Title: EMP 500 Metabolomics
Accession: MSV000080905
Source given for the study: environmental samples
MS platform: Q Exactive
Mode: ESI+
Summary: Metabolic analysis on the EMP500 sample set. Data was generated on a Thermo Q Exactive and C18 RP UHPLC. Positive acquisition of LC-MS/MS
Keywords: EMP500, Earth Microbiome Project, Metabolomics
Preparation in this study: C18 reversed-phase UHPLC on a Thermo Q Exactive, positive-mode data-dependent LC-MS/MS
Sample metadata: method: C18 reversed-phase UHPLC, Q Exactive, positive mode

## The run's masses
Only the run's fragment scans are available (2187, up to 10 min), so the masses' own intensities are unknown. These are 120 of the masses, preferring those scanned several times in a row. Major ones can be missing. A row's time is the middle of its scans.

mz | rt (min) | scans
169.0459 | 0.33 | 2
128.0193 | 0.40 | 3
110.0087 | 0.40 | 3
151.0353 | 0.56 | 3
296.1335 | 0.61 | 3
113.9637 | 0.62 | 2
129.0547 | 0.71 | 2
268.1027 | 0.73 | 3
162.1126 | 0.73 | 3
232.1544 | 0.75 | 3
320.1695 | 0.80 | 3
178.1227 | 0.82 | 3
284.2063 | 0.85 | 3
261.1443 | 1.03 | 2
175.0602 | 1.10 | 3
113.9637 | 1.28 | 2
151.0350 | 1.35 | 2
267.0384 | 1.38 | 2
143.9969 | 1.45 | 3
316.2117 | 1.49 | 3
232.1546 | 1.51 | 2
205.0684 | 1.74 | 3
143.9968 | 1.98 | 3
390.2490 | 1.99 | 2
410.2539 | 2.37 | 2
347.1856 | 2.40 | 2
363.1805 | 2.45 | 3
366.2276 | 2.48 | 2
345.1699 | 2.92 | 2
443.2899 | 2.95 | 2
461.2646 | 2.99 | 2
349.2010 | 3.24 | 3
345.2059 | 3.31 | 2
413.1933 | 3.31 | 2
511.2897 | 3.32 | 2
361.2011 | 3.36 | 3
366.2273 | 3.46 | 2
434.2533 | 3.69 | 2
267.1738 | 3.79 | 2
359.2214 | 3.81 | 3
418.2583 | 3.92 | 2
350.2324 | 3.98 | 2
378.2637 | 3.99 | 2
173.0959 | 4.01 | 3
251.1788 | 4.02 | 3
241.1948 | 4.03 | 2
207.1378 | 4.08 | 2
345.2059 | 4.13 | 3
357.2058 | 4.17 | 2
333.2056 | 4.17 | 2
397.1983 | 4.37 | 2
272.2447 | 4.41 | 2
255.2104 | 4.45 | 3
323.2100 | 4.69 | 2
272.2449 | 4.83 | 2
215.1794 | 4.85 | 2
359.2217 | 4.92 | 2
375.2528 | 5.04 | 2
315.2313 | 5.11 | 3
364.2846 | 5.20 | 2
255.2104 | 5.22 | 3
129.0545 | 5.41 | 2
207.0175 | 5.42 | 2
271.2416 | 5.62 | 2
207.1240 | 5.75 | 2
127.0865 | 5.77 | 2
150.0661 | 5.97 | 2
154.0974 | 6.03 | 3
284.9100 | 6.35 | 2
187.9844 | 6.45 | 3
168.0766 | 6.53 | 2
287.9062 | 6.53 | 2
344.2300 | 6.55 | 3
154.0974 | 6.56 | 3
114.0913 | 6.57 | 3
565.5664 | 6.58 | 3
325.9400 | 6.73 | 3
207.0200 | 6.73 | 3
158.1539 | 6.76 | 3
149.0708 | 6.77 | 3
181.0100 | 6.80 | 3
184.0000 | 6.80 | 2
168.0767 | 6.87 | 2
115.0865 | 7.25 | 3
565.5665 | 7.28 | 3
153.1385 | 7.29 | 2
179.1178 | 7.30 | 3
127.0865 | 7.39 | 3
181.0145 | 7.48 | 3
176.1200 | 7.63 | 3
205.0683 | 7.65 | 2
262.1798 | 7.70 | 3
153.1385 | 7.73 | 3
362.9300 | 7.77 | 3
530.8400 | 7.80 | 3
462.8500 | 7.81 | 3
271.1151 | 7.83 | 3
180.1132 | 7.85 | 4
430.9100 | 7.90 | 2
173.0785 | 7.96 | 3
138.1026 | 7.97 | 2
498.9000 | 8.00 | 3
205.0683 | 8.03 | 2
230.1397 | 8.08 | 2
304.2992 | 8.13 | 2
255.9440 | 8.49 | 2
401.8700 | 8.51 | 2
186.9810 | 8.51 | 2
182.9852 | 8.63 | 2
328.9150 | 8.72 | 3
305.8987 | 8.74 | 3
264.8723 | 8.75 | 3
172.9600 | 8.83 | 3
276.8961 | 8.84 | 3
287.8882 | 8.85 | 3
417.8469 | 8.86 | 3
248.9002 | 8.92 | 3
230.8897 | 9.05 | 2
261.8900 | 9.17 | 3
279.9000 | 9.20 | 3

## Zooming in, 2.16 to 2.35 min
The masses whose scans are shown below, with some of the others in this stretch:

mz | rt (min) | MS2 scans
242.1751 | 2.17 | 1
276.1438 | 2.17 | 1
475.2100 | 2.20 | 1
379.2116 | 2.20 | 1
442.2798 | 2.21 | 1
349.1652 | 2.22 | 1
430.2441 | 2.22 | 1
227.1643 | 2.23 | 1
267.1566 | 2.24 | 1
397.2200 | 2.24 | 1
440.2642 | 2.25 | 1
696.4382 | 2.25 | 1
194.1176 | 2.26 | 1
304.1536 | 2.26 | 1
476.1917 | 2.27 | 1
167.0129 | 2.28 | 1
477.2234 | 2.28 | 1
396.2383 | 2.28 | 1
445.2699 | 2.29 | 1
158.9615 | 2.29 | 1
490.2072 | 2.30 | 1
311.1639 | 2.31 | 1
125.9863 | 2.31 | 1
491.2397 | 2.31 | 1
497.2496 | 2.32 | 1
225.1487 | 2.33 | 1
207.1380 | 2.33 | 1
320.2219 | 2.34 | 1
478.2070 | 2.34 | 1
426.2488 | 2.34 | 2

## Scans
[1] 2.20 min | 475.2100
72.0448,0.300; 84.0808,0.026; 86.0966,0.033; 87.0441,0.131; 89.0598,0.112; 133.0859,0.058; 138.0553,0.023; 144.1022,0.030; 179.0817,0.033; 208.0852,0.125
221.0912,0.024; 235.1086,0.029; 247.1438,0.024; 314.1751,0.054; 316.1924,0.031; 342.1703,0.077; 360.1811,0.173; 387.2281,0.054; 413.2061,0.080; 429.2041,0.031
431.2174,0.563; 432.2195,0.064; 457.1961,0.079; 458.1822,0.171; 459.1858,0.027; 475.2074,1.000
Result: Low-mass fragments fit 144.1022 C7H14NO2+, 89.0598 C4H9O2+, 87.0441 C4H7O2+, 86.0966 C5H12N+, 72.0448 C3H6NO+. No formula scored well. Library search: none.

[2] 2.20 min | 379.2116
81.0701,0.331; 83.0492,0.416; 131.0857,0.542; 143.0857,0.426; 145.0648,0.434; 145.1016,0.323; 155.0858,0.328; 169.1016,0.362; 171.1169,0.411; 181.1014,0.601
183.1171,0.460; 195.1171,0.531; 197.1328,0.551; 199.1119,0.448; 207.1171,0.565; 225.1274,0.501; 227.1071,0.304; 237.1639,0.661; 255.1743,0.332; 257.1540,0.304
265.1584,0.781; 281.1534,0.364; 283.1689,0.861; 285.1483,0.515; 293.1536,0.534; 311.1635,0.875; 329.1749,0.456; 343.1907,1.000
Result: Likely formula C21H30O6 ([M+H]+, ion C21H31O6+). Estimated probability 0.84.
Annotated peaks: m/z 343.1907 C21H27O4+ (2 H2O lost); m/z 329.1749 C20H25O4+; m/z 311.1635 C20H23O3+; m/z 293.1536 C20H21O2+; m/z 285.1483 C18H21O3+; m/z 283.1689 C19H23O2+; m/z 281.1534 C19H21O2+; m/z 265.1584 C19H21O+; m/z 257.1540 C17H21O2+; m/z 255.1743 C18H23O+; m/z 237.1639 C18H21+; m/z 207.1171 C16H15+; m/z 199.1119 C14H15O+; m/z 197.1328 C15H17+; m/z 195.1171 C15H15+; m/z 183.1171 C14H15+; m/z 181.1014 C14H13+; m/z 171.1169 C13H15+; m/z 169.1016 C13H13+; m/z 155.0858 C12H11+; m/z 145.1016 C11H13+; m/z 145.0648 C10H9O+; m/z 143.0857 C11H11+; m/z 131.0857 C10H11+; m/z 83.0492 C5H7O+; m/z 81.0701 C6H9+

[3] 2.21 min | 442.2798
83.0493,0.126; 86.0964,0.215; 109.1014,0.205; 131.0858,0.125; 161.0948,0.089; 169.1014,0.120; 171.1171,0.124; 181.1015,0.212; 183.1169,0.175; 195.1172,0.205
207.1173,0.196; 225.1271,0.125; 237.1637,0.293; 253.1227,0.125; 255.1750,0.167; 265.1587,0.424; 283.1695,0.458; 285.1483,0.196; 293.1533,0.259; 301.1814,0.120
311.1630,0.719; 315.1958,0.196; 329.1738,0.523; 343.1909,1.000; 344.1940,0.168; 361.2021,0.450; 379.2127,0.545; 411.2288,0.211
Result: Ion formula C23H40NO7+; adduct and structure open. Estimated probability 0.96.
Annotated peaks: m/z 379.2127 C21H31O6+; m/z 361.2021 C21H29O5+; m/z 343.1909 C21H27O4+; m/z 329.1738 C20H25O4+; m/z 315.1958 C20H27O3+; m/z 311.1630 C20H23O3+; m/z 237.1637 C18H21+; m/z 225.1271 C16H17O+; m/z 207.1173 C16H15+; m/z 195.1172 C15H15+; m/z 183.1169 C14H15+; m/z 181.1015 C14H13+; m/z 171.1171 C13H15+; m/z 169.1014 C13H13+; m/z 131.0858 C10H11+; m/z 109.1014 C8H13+; m/z 83.0493 C5H7O+

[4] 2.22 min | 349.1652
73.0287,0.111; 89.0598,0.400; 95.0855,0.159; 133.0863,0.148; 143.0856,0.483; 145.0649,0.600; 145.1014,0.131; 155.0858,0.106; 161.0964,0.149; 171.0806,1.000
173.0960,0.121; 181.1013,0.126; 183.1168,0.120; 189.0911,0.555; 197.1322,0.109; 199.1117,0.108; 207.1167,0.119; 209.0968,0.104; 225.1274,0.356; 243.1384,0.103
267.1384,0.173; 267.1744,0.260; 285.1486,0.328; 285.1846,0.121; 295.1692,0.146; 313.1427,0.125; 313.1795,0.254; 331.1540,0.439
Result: Likely formula C19H24O6 ([M+H]+, ion C19H25O6+). Estimated probability 0.85.
Annotated peaks: m/z 331.1540 C19H23O5+ (H2O lost); m/z 313.1427 C19H21O4+ (2 H2O lost); m/z 285.1486 C18H21O3+ (CH2O2 + H2O lost); m/z 267.1384 C18H19O2+; m/z 243.1384 C16H19O2+; m/z 225.1274 C16H17O+; m/z 207.1167 C16H15+; m/z 199.1117 C14H15O+; m/z 197.1322 C15H17+; m/z 189.0911 C12H13O2+; m/z 183.1168 C14H15+; m/z 181.1013 C14H13+; m/z 173.0960 C12H13O+; m/z 171.0806 C12H11O+; m/z 161.0964 C11H13O+; m/z 155.0858 C12H11+; m/z 145.1014 C11H13+; m/z 145.0649 C10H9O+; m/z 143.0856 C11H11+; m/z 133.0863 C6H13O3+; m/z 95.0855 C7H11+; m/z 89.0598 C4H9O2+; m/z 73.0287 C3H5O2+

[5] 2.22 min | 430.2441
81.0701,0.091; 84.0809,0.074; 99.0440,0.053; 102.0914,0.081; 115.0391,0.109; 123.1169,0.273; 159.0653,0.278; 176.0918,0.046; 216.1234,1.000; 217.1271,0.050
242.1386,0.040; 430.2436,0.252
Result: Likely COC(=O)CCC(=O)OCCN1C(C)(C)CC(OC(=O)CCC(=O)OC)CC1(C)C (C21H35NO8, [M+H]+). Estimated probability 0.78.
Annotated peaks: m/z 430.2436 C21H36NO8+ (precursor); m/z 242.1386 C12H20NO4+; m/z 216.1234 C10H18NO4+; m/z 176.0918 C7H14NO4+; m/z 159.0653 C7H11O4+ from *CCOC(=O)CCC(=O)OC; m/z 123.1169 C9H15+; m/z 115.0391 C5H7O3+ from *C(=O)CCC(=O)OC; m/z 102.0914 C5H12NO+; m/z 99.0440 C5H7O2+; m/z 84.0809 C5H10N+ tetrahydropyridinium (piperidine type); m/z 81.0701 C6H9+
Structure candidates for C21H35NO8 [M+H]+, most likely first: 78% COC(=O)CCC(=O)OCCN1C(C)(C)CC(OC(=O)CCC(=O)OC)CC1(C)C; 22% not listed

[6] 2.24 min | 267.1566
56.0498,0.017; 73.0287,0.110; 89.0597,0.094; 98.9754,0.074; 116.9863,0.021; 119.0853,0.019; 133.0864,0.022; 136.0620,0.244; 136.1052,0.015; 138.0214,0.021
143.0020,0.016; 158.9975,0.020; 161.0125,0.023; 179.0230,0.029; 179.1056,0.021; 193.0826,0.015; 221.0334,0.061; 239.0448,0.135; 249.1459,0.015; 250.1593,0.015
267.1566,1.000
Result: Tentative composition C13H24NaO4+. A better scan would help confirm this.

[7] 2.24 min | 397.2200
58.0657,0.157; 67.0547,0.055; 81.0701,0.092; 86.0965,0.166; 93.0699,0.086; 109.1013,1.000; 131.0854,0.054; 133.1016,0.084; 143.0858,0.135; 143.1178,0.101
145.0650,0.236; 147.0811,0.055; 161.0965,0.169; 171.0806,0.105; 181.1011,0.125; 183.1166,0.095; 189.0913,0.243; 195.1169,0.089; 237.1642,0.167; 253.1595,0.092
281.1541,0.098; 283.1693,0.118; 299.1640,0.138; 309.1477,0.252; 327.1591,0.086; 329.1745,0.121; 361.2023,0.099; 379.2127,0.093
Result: Low-mass fragments fit 143.0858 C11H11+, 133.1016 C10H13+, 131.0854 C10H11+, 109.1013 C8H13+, 93.0699 C7H9+, 86.0965 C5H12N+, 81.0701 C6H9+, 67.0547 C5H7+, 58.0657 C3H8N+. No formula scored well. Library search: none.

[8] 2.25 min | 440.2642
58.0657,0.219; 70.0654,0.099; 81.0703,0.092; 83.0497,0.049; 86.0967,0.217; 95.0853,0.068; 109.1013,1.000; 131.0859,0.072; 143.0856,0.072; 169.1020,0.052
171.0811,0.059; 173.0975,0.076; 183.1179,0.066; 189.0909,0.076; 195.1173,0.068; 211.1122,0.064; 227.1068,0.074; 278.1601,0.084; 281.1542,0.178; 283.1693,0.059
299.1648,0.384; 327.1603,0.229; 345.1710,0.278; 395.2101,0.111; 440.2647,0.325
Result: Low-mass fragments fit 169.1020 C13H13+, 143.0856 C11H11+, 131.0859 C10H11+, 109.1013 C8H13+, 95.0853 C7H11+, 86.0967 C5H12N+, 81.0703 C6H9+, 70.0654 C4H8N+, 58.0657 C3H8N+. No formula scored well. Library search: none.

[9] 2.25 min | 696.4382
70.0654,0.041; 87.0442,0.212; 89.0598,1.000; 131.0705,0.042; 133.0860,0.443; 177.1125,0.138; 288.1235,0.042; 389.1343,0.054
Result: Likely HO-PEG15-OH, OCCOCCOCCOCCOCCOCCOCCOCCOCCOCCOCCOCCOCCOCCOCCO (C30H62O16, [M+NH4]+). Estimated probability 0.88.
Annotated peaks: m/z 288.1235 C16H18NO4+; m/z 177.1125 C8H17O4+ from *CCOCCOCCOCCO; m/z 133.0860 C6H13O3+ from *CCOCCOCCO; m/z 131.0705 C6H11O3+; m/z 89.0598 C4H9O2+ from *CCOCCO; m/z 87.0442 C4H7O2+
Structure candidates for C30H62O16 [M+NH4]+, most likely first: 88% HO-PEG15-OH, OCCOCCOCCOCCOCCOCCOCCOCCOCCOCCOCCOCCOCCOCCOCCO; 12% not listed

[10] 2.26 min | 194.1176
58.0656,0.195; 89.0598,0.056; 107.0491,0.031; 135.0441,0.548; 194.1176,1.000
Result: Likely formula C11H16NO2 ([M]+, ion C11H16NO2+). Estimated probability 0.88.
Annotated peaks: m/z 194.1176 C11H16NO2+ (precursor); m/z 135.0441 C8H7O2+ (C3H9N lost); m/z 107.0491 C7H7O+ (C4H9NO lost); m/z 58.0656 C3H8N+
Structure candidates for C11H16NO2 [M]+, most likely first: 57% (4-carboxyphenyl)methyl-trimethylazanium, C[N+](C)(C)Cc1ccc(C(=O)O)cc1; 6% (3-carboxyphenyl)methyl-trimethylazanium, C[N+](C)(C)Cc1cccc(C(=O)O)c1; 37% not listed

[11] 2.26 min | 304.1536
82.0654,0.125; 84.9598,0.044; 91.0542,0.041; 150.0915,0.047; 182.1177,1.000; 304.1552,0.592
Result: [M+H]+ of C17H21NO4. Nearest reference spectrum Cocaine, COC(=O)C1C(OC(=O)c2ccccc2)CC2CCC1N2C; the fit is partial, so an isomer is as likely.
Annotated peaks: m/z 304.1552 C17H22NO4+ (precursor); m/z 182.1177 C10H16NO2+; m/z 150.0915 C9H12NO+; m/z 91.0542 C7H7+; m/z 82.0654 C5H8N+

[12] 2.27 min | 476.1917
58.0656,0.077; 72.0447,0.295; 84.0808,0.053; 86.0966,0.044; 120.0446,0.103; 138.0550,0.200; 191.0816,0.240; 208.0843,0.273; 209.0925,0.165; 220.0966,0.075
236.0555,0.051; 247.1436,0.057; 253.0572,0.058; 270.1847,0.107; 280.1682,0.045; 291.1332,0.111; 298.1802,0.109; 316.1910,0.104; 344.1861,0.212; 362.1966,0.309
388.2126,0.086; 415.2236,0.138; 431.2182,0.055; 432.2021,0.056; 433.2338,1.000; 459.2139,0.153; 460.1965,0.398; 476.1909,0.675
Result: Tentative composition C24H30NO9+. A better scan would help confirm this.

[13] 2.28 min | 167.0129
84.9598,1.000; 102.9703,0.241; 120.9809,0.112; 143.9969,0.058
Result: Reads as inorganic or metal-containing ion. Estimated probability 0.80.

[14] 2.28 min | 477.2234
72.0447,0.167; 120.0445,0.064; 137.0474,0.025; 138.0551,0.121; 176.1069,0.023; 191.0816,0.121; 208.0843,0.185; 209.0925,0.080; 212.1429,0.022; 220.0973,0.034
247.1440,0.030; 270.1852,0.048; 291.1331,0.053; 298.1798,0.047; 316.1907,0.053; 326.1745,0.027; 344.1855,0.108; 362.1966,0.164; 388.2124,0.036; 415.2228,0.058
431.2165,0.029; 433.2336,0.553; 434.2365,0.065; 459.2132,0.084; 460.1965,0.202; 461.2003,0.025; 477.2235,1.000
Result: Reads as calcium adduct ion (CaC18H37N4O8+). Estimated probability 0.56.

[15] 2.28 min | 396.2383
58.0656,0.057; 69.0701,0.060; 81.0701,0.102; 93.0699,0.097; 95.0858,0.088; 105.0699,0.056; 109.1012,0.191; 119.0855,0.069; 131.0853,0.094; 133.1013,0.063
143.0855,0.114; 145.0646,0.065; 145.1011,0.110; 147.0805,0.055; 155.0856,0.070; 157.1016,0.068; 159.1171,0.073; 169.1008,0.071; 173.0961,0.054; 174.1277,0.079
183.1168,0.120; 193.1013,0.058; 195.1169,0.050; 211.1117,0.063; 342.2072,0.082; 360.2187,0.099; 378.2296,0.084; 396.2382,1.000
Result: Ion formula C21H34NO6+; adduct and structure open. Estimated probability 0.92.
Annotated peaks: m/z 396.2382 C21H34NO6+ (precursor); m/z 378.2296 C21H32NO5+ (H2O lost); m/z 360.2187 C21H30NO4+ (2 H2O lost); m/z 342.2072 C21H28NO3+ (3 H2O lost); m/z 211.1117 C15H15O+; m/z 195.1169 C15H15+; m/z 193.1013 C15H13+; m/z 183.1168 C14H15+; m/z 174.1277 C12H16N+; m/z 173.0961 C12H13O+; m/z 169.1008 C13H13+; m/z 159.1171 C12H15+; m/z 157.1016 C12H13+; m/z 155.0856 C12H11+; m/z 147.0805 C10H11O+; m/z 145.1011 C11H13+; m/z 145.0646 C10H9O+; m/z 143.0855 C11H11+; m/z 133.1013 C10H13+; m/z 131.0853 C10H11+; m/z 119.0855 C9H11+; m/z 109.1012 C8H13+; m/z 105.0699 C8H9+; m/z 95.0858 C7H11+; m/z 93.0699 C7H9+; m/z 81.0701 C6H9+; m/z 69.0701 C5H9+; m/z 58.0656 C3H8N+

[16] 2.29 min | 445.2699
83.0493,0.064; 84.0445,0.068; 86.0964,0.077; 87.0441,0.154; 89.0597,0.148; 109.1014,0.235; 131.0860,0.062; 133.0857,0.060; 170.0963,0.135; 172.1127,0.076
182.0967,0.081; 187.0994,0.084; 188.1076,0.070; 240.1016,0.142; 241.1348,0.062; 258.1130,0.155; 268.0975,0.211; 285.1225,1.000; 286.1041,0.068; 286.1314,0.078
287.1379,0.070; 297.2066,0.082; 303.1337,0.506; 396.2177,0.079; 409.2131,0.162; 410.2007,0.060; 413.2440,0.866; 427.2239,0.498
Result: Neutral losses: CH4O to 413.2440. Low-mass fragments fit 172.1127 C12H14N+, 170.0963 C12H12N+, 131.0860 C10H11+, 109.1014 C8H13+, 89.0597 C4H9O2+, 87.0441 C4H7O2+, 86.0964 C5H12N+, 84.0445 C4H6NO+, 83.0493 C5H7O+. Tentative formulas, best first: C25H37N2O5+ 0.17. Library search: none.

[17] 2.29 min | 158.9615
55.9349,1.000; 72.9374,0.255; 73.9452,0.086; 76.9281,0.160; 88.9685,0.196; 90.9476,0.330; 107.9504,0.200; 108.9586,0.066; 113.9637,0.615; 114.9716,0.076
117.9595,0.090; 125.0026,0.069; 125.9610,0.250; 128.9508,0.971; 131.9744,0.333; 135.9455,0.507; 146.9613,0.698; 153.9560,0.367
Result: Reads as salt cluster ion. Estimated probability 0.80.

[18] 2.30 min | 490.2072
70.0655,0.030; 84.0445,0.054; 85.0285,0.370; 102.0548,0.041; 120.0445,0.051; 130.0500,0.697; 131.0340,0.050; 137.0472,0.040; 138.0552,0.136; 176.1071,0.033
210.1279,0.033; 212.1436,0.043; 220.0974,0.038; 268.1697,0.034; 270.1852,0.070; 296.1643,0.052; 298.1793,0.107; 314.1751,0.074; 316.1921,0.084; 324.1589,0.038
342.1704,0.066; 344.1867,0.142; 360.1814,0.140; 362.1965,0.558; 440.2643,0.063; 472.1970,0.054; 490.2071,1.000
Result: Neutral losses: C6H8O6 to 314.1751. Tentative formulas, best first: C25H32NO9+ 0.84; C26H36NO4S2+ 0.08. Under C25H32NO9+: assigned product ions: 472.1970 C25H30NO8+, 362.1965 C20H28NO5+, 360.1814 C20H26NO5+, 344.1867 C20H26NO4+, 342.1704 C20H24NO4+, 324.1589 C20H22NO3+, 316.1921 C19H26NO3+, 314.1751 C19H24NO3+, 298.1793 C19H24NO2+, 296.1643 C19H22NO2+, 270.1852 C18H24NO+, 268.1697 C18H22NO+, 220.0974 C12H14NO3+, 212.1436 C15H18N+, 210.1279 C15H16N+, 176.1071 C11H14NO+, 138.0552 C7H8NO2+, 131.0340 C5H7O4+, 130.0500 C5H8NO3+, 120.0445 C7H6NO+, 102.0548 C4H8NO2+, 85.0285 C4H5O2+, 84.0445 C4H6NO+, 70.0655 C4H8N+. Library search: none.

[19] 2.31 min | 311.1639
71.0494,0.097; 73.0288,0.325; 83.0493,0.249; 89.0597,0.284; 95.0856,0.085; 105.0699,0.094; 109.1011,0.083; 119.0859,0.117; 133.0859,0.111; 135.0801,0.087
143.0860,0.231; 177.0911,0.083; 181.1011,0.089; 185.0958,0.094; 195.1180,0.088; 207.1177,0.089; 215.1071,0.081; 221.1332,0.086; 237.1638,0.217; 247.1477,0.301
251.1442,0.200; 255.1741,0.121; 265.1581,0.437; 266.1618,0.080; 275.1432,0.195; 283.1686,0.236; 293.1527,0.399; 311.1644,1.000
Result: Ion formula C20H23O3+; adduct and structure open. Estimated probability 1.00.
Annotated peaks: m/z 311.1644 C20H23O3+ (precursor); m/z 293.1527 C20H21O2+ (H2O lost); m/z 283.1686 C19H23O2+ (CO lost); m/z 275.1432 C20H19O+ (2 H2O lost); m/z 265.1581 C19H21O+ (CH2O2 lost); m/z 255.1741 C18H23O+ (C2O2 lost); m/z 251.1442 C18H19O+ (C2H4O2 lost); m/z 247.1477 C19H19+ (CH2O2 + H2O lost); m/z 237.1638 C18H21+ (C2H2O3 lost); m/z 221.1332 C17H17+ (C3H6O3 lost); m/z 215.1071 C14H15O2+ (C6H8O lost); m/z 207.1177 C16H15+; m/z 185.0958 C13H13O+; m/z 181.1011 C14H13+; m/z 177.0911 C11H13O2+; m/z 143.0860 C11H11+; m/z 135.0801 C9H11O+; m/z 119.0859 C9H11+; m/z 109.1011 C8H13+; m/z 105.0699 C8H9+; m/z 95.0856 C7H11+; m/z 83.0493 C5H7O+; m/z 73.0288 C3H5O2+; m/z 71.0494 C4H7O+
Structure candidates for C20H24O4 [M+H-H2O]+, most likely first: 23% Crocetin, CC(C=CC=C(C)C(=O)O)=CC=CC=C(C)C=CC=C(C)C(=O)O; 3% CC(C=O)=CC=CC(=CC=CC=C(C=CC=C(C)C=O)CO)CO; 74% not listed

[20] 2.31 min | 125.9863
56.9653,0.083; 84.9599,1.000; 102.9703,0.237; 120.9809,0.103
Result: Reads as calcium adduct ion (CaC3H4NO2+). Estimated probability 0.65.

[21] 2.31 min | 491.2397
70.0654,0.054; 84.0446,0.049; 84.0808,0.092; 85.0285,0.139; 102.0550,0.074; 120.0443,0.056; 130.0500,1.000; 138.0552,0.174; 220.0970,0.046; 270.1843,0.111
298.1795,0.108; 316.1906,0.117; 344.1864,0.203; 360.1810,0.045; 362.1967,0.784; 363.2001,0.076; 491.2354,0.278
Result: Neutral losses: C5H7NO3 to 362.1967. Low-mass fragments fit 138.0552 C7H8NO2+, 130.0500 C5H8NO3+, 102.0550 C4H8NO2+, 85.0285 C4H5O2+, 84.0808 C5H10N+, 70.0654 C4H8N+. Tentative formulas, best first: C25H35N2O8+ 0.27. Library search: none.

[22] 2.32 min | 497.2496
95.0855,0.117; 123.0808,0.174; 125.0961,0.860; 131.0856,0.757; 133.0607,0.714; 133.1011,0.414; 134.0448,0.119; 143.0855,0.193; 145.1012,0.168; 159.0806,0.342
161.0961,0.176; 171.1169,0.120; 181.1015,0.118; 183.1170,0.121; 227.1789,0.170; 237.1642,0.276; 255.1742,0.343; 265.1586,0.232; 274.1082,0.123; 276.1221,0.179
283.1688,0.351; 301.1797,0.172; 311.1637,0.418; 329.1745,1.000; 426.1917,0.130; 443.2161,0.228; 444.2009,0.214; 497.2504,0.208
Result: Low-mass fragments fit 171.1169 C13H15+, 145.1012 C11H13+, 143.0855 C11H11+, 133.1011 C10H13+, 131.0856 C10H11+, 123.0808 C8H11O+, 95.0855 C7H11+. Tentative formulas, best first: C24H37N2O9+ 0.21. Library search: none.

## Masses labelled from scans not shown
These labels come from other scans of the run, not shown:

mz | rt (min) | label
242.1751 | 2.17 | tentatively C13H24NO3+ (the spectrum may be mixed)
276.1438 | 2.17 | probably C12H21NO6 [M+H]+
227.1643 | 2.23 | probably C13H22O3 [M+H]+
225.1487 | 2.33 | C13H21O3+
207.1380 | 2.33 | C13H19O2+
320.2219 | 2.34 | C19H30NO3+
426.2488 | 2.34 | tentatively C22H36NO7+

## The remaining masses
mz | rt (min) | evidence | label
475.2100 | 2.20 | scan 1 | unknown
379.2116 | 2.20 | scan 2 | probably C21H30O6 [M+H]+
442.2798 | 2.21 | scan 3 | C23H40NO7+
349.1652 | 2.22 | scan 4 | probably C19H24O6 [M+H]+
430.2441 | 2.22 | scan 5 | likely COC(=O)CCC(=O)OCCN1C(C)(C)CC(OC(=O)CCC(=O)OC)CC1(C)C, C21H35NO8 [M+H]+, usually a lab contaminant
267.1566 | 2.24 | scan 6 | tentatively C13H24NaO4+
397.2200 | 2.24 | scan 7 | unknown
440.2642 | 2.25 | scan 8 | unknown
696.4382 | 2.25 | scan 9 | likely HO-PEG15-OH, C30H62O16 [M+NH4]+, usually a lab contaminant
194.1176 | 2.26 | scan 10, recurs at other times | probably C11H16NO2 [M]+ (perhaps background, or a peak's tail)
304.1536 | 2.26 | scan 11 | tentatively Cocaine or an isomer, C17H21NO4 [M+H]+
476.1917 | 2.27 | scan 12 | tentatively C24H30NO9+
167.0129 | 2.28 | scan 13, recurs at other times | probably an inorganic or metal-containing ion (perhaps background, or a peak's tail)
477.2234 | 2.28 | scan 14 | probably a calcium adduct ion
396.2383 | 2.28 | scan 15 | C21H34NO6+
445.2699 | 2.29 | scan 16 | unknown
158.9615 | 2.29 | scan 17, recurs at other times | probably a salt cluster ion (perhaps background, or a peak's tail)
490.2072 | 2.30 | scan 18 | unknown
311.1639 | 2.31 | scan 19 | C20H23O3+
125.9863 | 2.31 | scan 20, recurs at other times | probably a calcium adduct ion (perhaps background, or a peak's tail)
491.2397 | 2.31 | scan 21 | unknown
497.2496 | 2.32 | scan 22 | unknown
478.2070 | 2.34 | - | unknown